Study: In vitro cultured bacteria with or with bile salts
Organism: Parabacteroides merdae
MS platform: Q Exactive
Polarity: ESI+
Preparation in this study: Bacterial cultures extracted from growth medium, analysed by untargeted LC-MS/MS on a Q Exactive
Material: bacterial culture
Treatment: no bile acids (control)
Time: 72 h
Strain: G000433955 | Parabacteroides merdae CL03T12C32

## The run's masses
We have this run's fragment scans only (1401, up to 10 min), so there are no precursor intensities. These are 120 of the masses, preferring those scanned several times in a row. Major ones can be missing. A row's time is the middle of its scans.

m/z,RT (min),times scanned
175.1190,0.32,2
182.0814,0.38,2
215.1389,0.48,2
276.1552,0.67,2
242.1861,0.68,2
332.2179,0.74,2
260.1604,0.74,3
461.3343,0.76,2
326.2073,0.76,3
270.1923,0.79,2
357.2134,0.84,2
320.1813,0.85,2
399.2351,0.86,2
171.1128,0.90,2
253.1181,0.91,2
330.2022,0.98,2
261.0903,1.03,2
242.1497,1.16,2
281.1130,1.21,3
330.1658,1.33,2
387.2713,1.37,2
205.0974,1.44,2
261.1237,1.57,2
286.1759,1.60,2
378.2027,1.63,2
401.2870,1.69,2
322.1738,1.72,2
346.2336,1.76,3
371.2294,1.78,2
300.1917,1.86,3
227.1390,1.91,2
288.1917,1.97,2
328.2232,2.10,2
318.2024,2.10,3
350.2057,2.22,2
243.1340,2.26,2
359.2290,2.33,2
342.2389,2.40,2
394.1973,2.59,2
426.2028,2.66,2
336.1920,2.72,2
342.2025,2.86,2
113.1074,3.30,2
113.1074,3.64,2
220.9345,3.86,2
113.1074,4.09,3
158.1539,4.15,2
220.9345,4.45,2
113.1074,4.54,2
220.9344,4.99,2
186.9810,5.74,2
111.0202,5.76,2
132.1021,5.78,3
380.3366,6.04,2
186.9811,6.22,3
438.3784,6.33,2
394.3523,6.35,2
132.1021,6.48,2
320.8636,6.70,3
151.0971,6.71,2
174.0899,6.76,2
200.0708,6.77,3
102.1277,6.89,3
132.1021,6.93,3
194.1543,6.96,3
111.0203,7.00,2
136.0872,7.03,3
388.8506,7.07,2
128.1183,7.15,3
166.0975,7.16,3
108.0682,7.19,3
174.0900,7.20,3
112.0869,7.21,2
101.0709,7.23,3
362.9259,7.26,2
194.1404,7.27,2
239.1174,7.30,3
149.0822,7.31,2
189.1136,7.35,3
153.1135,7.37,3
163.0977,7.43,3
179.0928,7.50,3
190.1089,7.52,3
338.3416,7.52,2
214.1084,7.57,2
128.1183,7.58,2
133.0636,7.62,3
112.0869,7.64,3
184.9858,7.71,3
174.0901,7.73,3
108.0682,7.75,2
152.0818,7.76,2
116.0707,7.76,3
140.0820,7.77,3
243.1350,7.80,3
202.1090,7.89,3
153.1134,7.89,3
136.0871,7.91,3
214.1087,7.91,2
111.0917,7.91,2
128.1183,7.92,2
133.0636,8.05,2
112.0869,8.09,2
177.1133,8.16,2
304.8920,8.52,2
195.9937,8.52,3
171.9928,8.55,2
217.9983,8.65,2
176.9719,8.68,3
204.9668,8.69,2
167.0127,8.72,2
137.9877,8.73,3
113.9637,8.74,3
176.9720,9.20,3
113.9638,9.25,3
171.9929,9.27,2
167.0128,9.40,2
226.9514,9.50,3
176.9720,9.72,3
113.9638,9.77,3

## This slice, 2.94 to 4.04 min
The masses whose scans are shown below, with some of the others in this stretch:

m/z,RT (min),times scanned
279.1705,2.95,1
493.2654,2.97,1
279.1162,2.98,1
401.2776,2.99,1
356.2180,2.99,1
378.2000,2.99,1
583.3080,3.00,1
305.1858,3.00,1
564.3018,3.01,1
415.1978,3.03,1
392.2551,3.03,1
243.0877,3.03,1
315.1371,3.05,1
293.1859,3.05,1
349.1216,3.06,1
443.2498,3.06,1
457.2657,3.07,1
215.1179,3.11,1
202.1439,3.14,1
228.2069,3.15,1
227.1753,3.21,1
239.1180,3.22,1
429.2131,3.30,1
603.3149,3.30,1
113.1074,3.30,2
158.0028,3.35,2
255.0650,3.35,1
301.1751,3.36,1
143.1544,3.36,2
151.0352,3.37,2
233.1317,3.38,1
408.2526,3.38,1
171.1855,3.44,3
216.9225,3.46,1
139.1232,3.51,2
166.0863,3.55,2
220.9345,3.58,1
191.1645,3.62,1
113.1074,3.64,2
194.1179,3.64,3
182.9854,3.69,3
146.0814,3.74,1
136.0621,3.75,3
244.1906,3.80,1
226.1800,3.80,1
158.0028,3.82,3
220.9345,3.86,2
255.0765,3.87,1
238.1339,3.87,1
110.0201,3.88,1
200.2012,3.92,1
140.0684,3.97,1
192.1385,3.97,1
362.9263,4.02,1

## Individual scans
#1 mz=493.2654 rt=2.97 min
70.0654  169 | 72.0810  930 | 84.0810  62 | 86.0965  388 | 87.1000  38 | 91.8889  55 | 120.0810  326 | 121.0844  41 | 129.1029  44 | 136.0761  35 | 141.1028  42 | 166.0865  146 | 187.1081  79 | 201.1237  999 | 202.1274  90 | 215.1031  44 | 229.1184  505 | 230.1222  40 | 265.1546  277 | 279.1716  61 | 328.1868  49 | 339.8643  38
Ion C24H37N4O7+, likely [M+H]+ of C24H36N4O7; structure open. Likely class: Polypeptides.
Peaks: 70.0654: C4H8N+; 72.0810: C4H10N+; 84.0810: C5H10N+; 86.0965: C5H12N+; 120.0810: C8H10N+; 129.1029: C6H13N2O+; 141.1028: C7H13N2O+; 166.0865: C9H12NO2+; 187.1081: C8H15N2O3+; 201.1237: C9H17N2O3+; 215.1031: C9H15N2O4+; 229.1184: C10H17N2O4+; 265.1546: C14H21N2O3+; 328.1868: C15H26N3O5+

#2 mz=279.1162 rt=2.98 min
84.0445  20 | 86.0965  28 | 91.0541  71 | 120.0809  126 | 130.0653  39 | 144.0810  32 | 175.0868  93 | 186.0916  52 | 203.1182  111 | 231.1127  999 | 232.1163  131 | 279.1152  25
Ion C14H19N2O2S+, likely [M+H]+ of C14H18N2O2S; structure open. Likely class: Carboxylic acids and derivatives.
Structure candidates for C14H18N2O2S [M+H]+, most likely first: 3-benzyl-6-(2-methylsulfanylethyl)piperazine-2,5-dione, CSCCC1NC(=O)C(Cc2ccccc2)NC1=O (in silico): 0.21; none of these: 0.79
Peaks: 91.0541: C7H7+; 120.0809: C8H10N+; 175.0868: C10H11N2O+; 186.0916: C12H12NO+; 203.1182: C12H15N2O+; 231.1127: C13H15N2O2+; 279.1152: precursor

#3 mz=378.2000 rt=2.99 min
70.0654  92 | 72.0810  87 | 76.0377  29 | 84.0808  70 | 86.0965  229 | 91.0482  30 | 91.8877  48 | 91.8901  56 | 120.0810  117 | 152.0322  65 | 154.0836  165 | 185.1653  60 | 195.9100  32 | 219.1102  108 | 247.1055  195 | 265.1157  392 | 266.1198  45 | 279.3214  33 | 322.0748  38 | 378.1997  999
Ion C17H29N3NaO5+, likely [M+Na]+ of C17H29N3O5; structure open.
Peaks: 70.0654: C4H8N+; 72.0810: C4H10N+; 84.0808: C5H10N+; 86.0965: C5H12N+; 120.0810: C8H10N+; 152.0322: C5H7NNaO3+; 154.0836: C6H13NNaO2+; 185.1653: C10H21N2O+; 219.1102: C10H16N2NaO2+; 247.1055: C11H16N2NaO3+; 265.1157: C11H18N2NaO4+; 378.1997: precursor

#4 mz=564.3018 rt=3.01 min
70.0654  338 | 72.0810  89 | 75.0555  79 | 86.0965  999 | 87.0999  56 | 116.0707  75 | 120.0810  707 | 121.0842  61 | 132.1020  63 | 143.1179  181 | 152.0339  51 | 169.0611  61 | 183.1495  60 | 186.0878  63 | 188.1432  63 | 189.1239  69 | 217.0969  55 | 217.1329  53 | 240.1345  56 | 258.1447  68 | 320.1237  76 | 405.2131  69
By mass alone: 169.0611 C7H9N2O3+, 143.1179 C7H15N2O+, 132.1020 C6H14NO2+, 120.0810 C8H10N+, 116.0707 C5H10NO2+, 86.0965 C5H12N+, 75.0555 C2H7N2O+, 72.0810 C4H10N+, 70.0654 C4H8N+. Commonly read as 120.0810 (phenylalanine immonium), 86.0965 (leucine or isoleucine immonium), 70.0654 (proline immonium), though other structures fit. No formula scored well. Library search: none.

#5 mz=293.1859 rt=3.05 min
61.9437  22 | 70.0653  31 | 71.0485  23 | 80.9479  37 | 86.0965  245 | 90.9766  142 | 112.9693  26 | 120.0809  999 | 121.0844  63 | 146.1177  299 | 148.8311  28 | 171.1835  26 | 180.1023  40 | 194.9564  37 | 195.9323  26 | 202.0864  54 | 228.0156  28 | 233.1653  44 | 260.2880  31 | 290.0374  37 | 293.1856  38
Ion C16H25N2O3+, likely [M+H]+ of C16H24N2O3; structure open. Likely class: Carboxylic acids and derivatives.
Structure candidates for C16H24N2O3 [M+H]+, most likely first: COC(=O)C(CC(C)C)NC(=O)C(N)Cc1ccccc1: 0.46; COC(=O)C(Cc1ccccc1)NC(=O)C(N)CC(C)C: 0.07; CCC(C)C(NC(=O)C(N)Cc1ccccc1)C(=O)OC (in silico): 0.03; none of these: 0.44
Peaks: 86.0965: C5H12N+; 120.0809: C8H10N+; 146.1177: C7H16NO2+; 233.1653: C14H21N2O+; 293.1856: precursor

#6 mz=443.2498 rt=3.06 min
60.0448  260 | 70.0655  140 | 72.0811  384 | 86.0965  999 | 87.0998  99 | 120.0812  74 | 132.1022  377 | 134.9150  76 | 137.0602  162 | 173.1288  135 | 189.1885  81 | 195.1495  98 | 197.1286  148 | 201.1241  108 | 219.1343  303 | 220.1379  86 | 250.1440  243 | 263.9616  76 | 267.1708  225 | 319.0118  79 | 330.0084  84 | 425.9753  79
Ion C20H35N4O7+, likely [M+H]+ of C20H34N4O7; structure open. Likely class: Polypeptides.
Peaks: 60.0448: C2H6NO+; 70.0655: C4H8N+; 72.0811: C4H10N+; 86.0965: C5H12N+; 120.0812: C8H10N+; 132.1022: C6H14NO2+; 137.0602: C8H9O2+; 173.1288: C8H17N2O2+; 195.1495: C11H19N2O+; 197.1286: C10H17N2O2+; 201.1241: C9H17N2O3+; 219.1343: C9H19N2O4+; 250.1440: C14H20NO3+; 267.1708: C14H23N2O3+

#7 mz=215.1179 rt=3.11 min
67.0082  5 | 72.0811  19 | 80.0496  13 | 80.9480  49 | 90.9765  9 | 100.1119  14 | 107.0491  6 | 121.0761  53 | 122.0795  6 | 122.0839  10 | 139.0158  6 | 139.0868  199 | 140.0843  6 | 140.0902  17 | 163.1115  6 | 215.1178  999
Ion C13H15N2O+, likely [M+H]+ of C13H14N2O; structure open.
Peaks: 72.0811: C4H10N+; 80.0496: C5H6N+; 121.0761: C7H9N2+; 139.0868: C7H11N2O+; 215.1178: precursor

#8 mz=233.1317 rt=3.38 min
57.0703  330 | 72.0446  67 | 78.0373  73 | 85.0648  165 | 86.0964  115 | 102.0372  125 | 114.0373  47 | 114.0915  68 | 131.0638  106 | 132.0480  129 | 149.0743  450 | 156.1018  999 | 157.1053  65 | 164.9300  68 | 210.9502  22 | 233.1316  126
Ion C10H21N2O2S+, likely [M+H]+ of C10H20N2O2S; structure open. Likely class: Carboxylic acids and derivatives.
Structure candidates for C10H20N2O2S [M+H]+, most likely first: CCC(C)C(=O)NCCC(=O)NCCS (in silico): 0.15; none of these: 0.85
Peaks: 57.0703: C4H9+; 72.0446: C3H6NO+; 78.0373: C2H8NS+; 85.0648: C5H9O+; 86.0964: C5H12N+; 102.0372: C4H8NS+; 114.0373: C5H8NS+; 114.0915: C6H12NO+; 131.0638: C5H11N2S+; 132.0480: C5H10NOS+; 149.0743: C5H13N2OS+; 156.1018: C8H14NO2+; 233.1316: precursor

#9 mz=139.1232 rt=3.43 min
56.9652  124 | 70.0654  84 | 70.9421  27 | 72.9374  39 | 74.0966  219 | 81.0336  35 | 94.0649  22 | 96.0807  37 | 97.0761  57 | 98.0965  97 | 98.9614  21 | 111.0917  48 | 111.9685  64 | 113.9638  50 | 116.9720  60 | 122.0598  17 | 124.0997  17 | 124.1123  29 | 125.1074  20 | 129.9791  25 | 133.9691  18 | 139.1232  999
Best ion formula, uncertain: C8H15N2+. A better scan would help confirm this.
Peaks: 70.0654: C4H8N+; 74.0966: C4H12N+; 94.0649: C6H8N+; 96.0807: C6H10N+; 97.0761: C5H9N2+; 98.0965: C6H12N+; 111.0917: C6H11N2+; 125.1074: C7H13N2+; 139.1232: precursor

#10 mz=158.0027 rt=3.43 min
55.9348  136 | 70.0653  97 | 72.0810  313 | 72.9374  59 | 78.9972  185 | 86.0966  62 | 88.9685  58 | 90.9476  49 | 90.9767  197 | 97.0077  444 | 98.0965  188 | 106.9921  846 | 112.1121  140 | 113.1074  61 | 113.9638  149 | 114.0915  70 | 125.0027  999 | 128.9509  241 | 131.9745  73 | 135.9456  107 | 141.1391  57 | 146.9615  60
No formula scored well. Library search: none.

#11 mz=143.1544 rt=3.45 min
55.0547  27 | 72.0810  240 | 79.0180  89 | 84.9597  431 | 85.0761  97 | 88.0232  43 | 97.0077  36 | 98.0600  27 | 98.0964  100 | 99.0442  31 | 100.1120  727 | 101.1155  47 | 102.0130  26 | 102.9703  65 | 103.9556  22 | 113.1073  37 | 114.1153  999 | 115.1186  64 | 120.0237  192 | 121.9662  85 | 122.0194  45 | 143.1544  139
Ion C8H19N2+, likely [M+H]+ of C8H18N2; structure open.
Peaks: 72.0810: C4H10N+; 85.0761: C4H9N2+; 98.0964: C6H12N+; 100.1120: C6H14N+; 143.1544: precursor

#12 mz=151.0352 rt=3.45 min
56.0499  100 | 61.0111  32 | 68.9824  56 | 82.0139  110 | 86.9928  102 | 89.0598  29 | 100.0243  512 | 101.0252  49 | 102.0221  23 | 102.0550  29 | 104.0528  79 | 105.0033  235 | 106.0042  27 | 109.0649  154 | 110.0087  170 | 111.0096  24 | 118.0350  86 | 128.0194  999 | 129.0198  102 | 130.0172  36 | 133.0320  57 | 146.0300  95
Probably not a sample metabolite as such: magnesium adduct ion, MgC5H7N2O2+.

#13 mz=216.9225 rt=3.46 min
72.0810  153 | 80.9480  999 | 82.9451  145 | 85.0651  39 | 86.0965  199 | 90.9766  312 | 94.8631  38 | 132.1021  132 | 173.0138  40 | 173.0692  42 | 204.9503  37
Probably not a sample metabolite as such: salt cluster ion, C2O2ClF3Na3+.

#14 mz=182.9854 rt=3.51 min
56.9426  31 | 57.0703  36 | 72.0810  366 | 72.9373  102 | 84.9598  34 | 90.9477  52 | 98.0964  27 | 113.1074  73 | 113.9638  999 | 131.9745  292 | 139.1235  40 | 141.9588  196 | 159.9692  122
Probably not a sample metabolite as such: iron adduct ion, FeC5H7N2O2+.

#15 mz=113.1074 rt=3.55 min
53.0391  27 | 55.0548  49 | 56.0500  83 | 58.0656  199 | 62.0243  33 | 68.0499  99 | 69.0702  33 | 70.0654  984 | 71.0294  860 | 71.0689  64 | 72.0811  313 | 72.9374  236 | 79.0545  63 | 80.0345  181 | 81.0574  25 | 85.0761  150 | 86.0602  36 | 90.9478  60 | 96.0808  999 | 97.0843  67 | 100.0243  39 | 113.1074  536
Composition C6H13N2+; not identified further.
Peaks: 55.0548: C4H7+; 56.0500: C3H6N+; 58.0656: C3H8N+; 68.0499: C4H6N+; 70.0654: C4H8N+; 72.0811: C4H10N+; 85.0761: C4H9N2+; 96.0808: C6H10N+; 113.1074: precursor

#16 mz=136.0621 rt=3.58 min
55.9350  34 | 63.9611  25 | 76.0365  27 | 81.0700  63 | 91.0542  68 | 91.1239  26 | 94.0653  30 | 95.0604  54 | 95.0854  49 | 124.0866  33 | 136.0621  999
Best ion formula, uncertain: C5H6N5+. A better scan would help confirm this.

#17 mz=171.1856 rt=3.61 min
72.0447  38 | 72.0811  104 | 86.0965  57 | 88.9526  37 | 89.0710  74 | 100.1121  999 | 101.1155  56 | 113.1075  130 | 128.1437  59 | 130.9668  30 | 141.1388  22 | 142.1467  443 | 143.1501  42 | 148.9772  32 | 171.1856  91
Ion C10H23N2+, likely [M+H]+ of C10H22N2; structure open.
Structure candidates for C10H22N2 [M+H]+, most likely first: N,N,N',N'-tetraethylethene-1,2-diamine, CCN(C=CN(CC)CC)CC: 0.17; none of these: 0.83
Peaks: 72.0811: C4H10N+; 86.0965: C5H12N+; 100.1121: C6H14N+; 113.1075: C6H13N2+; 128.1437: C8H18N+; 171.1856: precursor

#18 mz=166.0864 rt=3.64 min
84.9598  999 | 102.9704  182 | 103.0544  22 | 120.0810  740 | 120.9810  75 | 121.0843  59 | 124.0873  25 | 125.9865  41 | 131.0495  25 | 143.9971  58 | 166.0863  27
Composition C9H12NO2+; not identified further. A better scan would help confirm this. Some main peaks are unassigned, so the spectrum may be mixed.

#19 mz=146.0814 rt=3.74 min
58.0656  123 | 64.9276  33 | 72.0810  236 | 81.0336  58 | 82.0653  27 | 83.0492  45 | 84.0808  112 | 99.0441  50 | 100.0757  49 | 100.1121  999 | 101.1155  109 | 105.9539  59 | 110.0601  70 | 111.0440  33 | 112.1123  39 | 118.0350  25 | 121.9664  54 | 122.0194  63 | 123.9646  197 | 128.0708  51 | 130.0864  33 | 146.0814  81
Best ion formula, uncertain: C6H12NO3+. Some main peaks are unassigned, so the spectrum may be mixed.

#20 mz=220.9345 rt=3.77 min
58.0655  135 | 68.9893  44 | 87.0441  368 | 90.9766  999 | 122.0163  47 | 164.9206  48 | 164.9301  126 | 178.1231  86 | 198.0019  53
Likely inorganic or metal-containing ion.

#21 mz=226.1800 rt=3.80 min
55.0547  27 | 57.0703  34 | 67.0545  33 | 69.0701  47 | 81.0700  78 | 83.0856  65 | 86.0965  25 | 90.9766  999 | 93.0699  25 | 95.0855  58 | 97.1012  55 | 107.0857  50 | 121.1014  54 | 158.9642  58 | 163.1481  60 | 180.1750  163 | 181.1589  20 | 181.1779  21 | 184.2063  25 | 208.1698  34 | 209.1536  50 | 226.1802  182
Best ion formula, uncertain: C13H24NO2+. Some main peaks are unassigned, so the spectrum may be mixed.

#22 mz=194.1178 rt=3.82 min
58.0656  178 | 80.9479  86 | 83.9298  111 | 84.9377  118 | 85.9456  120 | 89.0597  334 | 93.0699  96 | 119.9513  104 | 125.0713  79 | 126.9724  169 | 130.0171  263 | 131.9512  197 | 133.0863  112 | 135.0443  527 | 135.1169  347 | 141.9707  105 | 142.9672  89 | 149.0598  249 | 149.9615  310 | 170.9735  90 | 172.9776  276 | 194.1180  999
Composition C11H16NO2+; not identified further. A better scan would help confirm this.

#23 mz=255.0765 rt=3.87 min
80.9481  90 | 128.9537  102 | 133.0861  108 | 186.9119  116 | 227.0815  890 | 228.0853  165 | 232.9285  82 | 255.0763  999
Best ion formula, uncertain: C14H11N2O3+. A better scan would help confirm this.
Peaks: 227.0815: C13H11N2O2+; 255.0763: precursor

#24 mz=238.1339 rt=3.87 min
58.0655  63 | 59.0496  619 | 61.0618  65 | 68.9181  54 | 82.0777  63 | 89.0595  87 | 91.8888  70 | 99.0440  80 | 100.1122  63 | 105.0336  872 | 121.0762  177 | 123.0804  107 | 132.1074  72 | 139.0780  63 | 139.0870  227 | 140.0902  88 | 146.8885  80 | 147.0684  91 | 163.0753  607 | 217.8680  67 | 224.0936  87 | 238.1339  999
By mass alone: 100.1122 C6H14N+, 59.0496 C3H7O+, 58.0655 C3H8N+. No formula scored well. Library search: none.

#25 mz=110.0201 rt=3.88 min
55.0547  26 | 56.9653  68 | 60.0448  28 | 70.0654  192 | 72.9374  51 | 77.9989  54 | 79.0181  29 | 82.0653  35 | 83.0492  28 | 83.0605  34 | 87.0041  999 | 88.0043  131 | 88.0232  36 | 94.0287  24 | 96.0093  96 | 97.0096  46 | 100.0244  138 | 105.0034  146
Likely inorganic or metal-containing ion.

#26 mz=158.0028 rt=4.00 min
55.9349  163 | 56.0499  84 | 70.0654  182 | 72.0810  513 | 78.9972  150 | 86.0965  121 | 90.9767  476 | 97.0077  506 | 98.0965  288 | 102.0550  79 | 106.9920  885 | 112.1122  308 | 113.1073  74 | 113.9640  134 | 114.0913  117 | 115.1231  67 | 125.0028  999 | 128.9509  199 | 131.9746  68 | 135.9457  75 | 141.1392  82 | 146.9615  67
No formula scored well. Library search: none.

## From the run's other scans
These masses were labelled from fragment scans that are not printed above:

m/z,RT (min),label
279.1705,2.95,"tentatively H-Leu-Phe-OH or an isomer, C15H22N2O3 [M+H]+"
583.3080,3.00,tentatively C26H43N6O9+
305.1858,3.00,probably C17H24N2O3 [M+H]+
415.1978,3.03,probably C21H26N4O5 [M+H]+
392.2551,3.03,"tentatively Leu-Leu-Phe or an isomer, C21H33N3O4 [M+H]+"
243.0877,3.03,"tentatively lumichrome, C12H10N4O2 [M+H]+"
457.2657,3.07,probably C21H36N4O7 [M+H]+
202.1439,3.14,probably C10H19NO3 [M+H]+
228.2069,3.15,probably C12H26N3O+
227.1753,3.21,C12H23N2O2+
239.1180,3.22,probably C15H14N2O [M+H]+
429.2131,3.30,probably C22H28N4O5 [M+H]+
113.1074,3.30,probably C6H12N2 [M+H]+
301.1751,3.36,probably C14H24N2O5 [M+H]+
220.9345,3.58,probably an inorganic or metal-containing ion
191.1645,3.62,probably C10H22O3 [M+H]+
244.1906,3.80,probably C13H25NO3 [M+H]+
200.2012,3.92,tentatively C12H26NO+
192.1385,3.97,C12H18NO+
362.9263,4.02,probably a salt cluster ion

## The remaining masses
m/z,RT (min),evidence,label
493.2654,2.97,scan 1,probably C24H36N4O7 [M+H]+
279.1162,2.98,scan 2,probably C14H18N2O2S [M+H]+
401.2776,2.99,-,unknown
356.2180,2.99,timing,probably [M+H]+ of the molecule that gives 378.2000 (C17H29N3O5)
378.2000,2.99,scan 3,probably C17H29N3O5 [M+Na]+
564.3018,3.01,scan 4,unknown
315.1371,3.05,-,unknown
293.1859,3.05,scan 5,probably C16H24N2O3 [M+H]+
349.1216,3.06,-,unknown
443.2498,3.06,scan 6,probably C20H34N4O7 [M+H]+
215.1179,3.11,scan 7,probably C13H14N2O [M+H]+
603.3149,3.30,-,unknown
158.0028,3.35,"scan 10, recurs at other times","unknown (perhaps background, or a peak's tail)"
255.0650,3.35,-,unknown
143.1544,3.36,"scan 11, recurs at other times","probably C8H18N2 [M+H]+ (perhaps background, or a peak's tail)"
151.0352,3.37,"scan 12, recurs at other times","probably a magnesium adduct ion (perhaps background, or a peak's tail)"
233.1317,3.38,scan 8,probably C10H20N2O2S [M+H]+
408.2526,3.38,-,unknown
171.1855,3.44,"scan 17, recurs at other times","probably C10H22N2 [M+H]+ (perhaps background, or a peak's tail)"
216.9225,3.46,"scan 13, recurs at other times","probably a salt cluster ion (perhaps background, or a peak's tail)"
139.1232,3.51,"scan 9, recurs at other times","tentatively C8H15N2+ (perhaps background, or a peak's tail)"
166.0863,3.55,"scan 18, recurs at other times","probably C9H12NO2+ (the spectrum may be mixed) (perhaps background, or a peak's tail)"
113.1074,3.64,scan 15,C6H13N2+
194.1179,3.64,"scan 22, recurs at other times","probably C11H16NO2+ (perhaps background, or a peak's tail)"
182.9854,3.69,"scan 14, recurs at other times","probably an iron adduct ion (perhaps background, or a peak's tail)"
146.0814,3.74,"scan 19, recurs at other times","tentatively C6H12NO3+ (the spectrum may be mixed) (perhaps background, or a peak's tail)"
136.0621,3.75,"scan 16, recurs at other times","tentatively C5H6N5+ (perhaps background, or a peak's tail)"
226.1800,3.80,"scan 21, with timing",probably [M+H-H2O]+ of the molecule that gives 244.1906 (C13H25NO3)
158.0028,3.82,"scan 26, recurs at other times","unknown (perhaps background, or a peak's tail)"
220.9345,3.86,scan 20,probably an inorganic or metal-containing ion
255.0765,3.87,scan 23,tentatively C14H11N2O3+
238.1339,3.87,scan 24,unknown
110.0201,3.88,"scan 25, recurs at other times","probably an inorganic or metal-containing ion (perhaps background, or a peak's tail)"
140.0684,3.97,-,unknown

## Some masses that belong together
- At 2.99 min, 2 masses probably come from one molecule, C17H29N3O5: 378.2000 [M+Na]+ and 356.2180 [M+H]+.
- At 3.80 min, 2 masses probably come from one molecule, C13H25NO3: 244.1906 [M+H]+ and 226.1800 [M+H-H2O]+.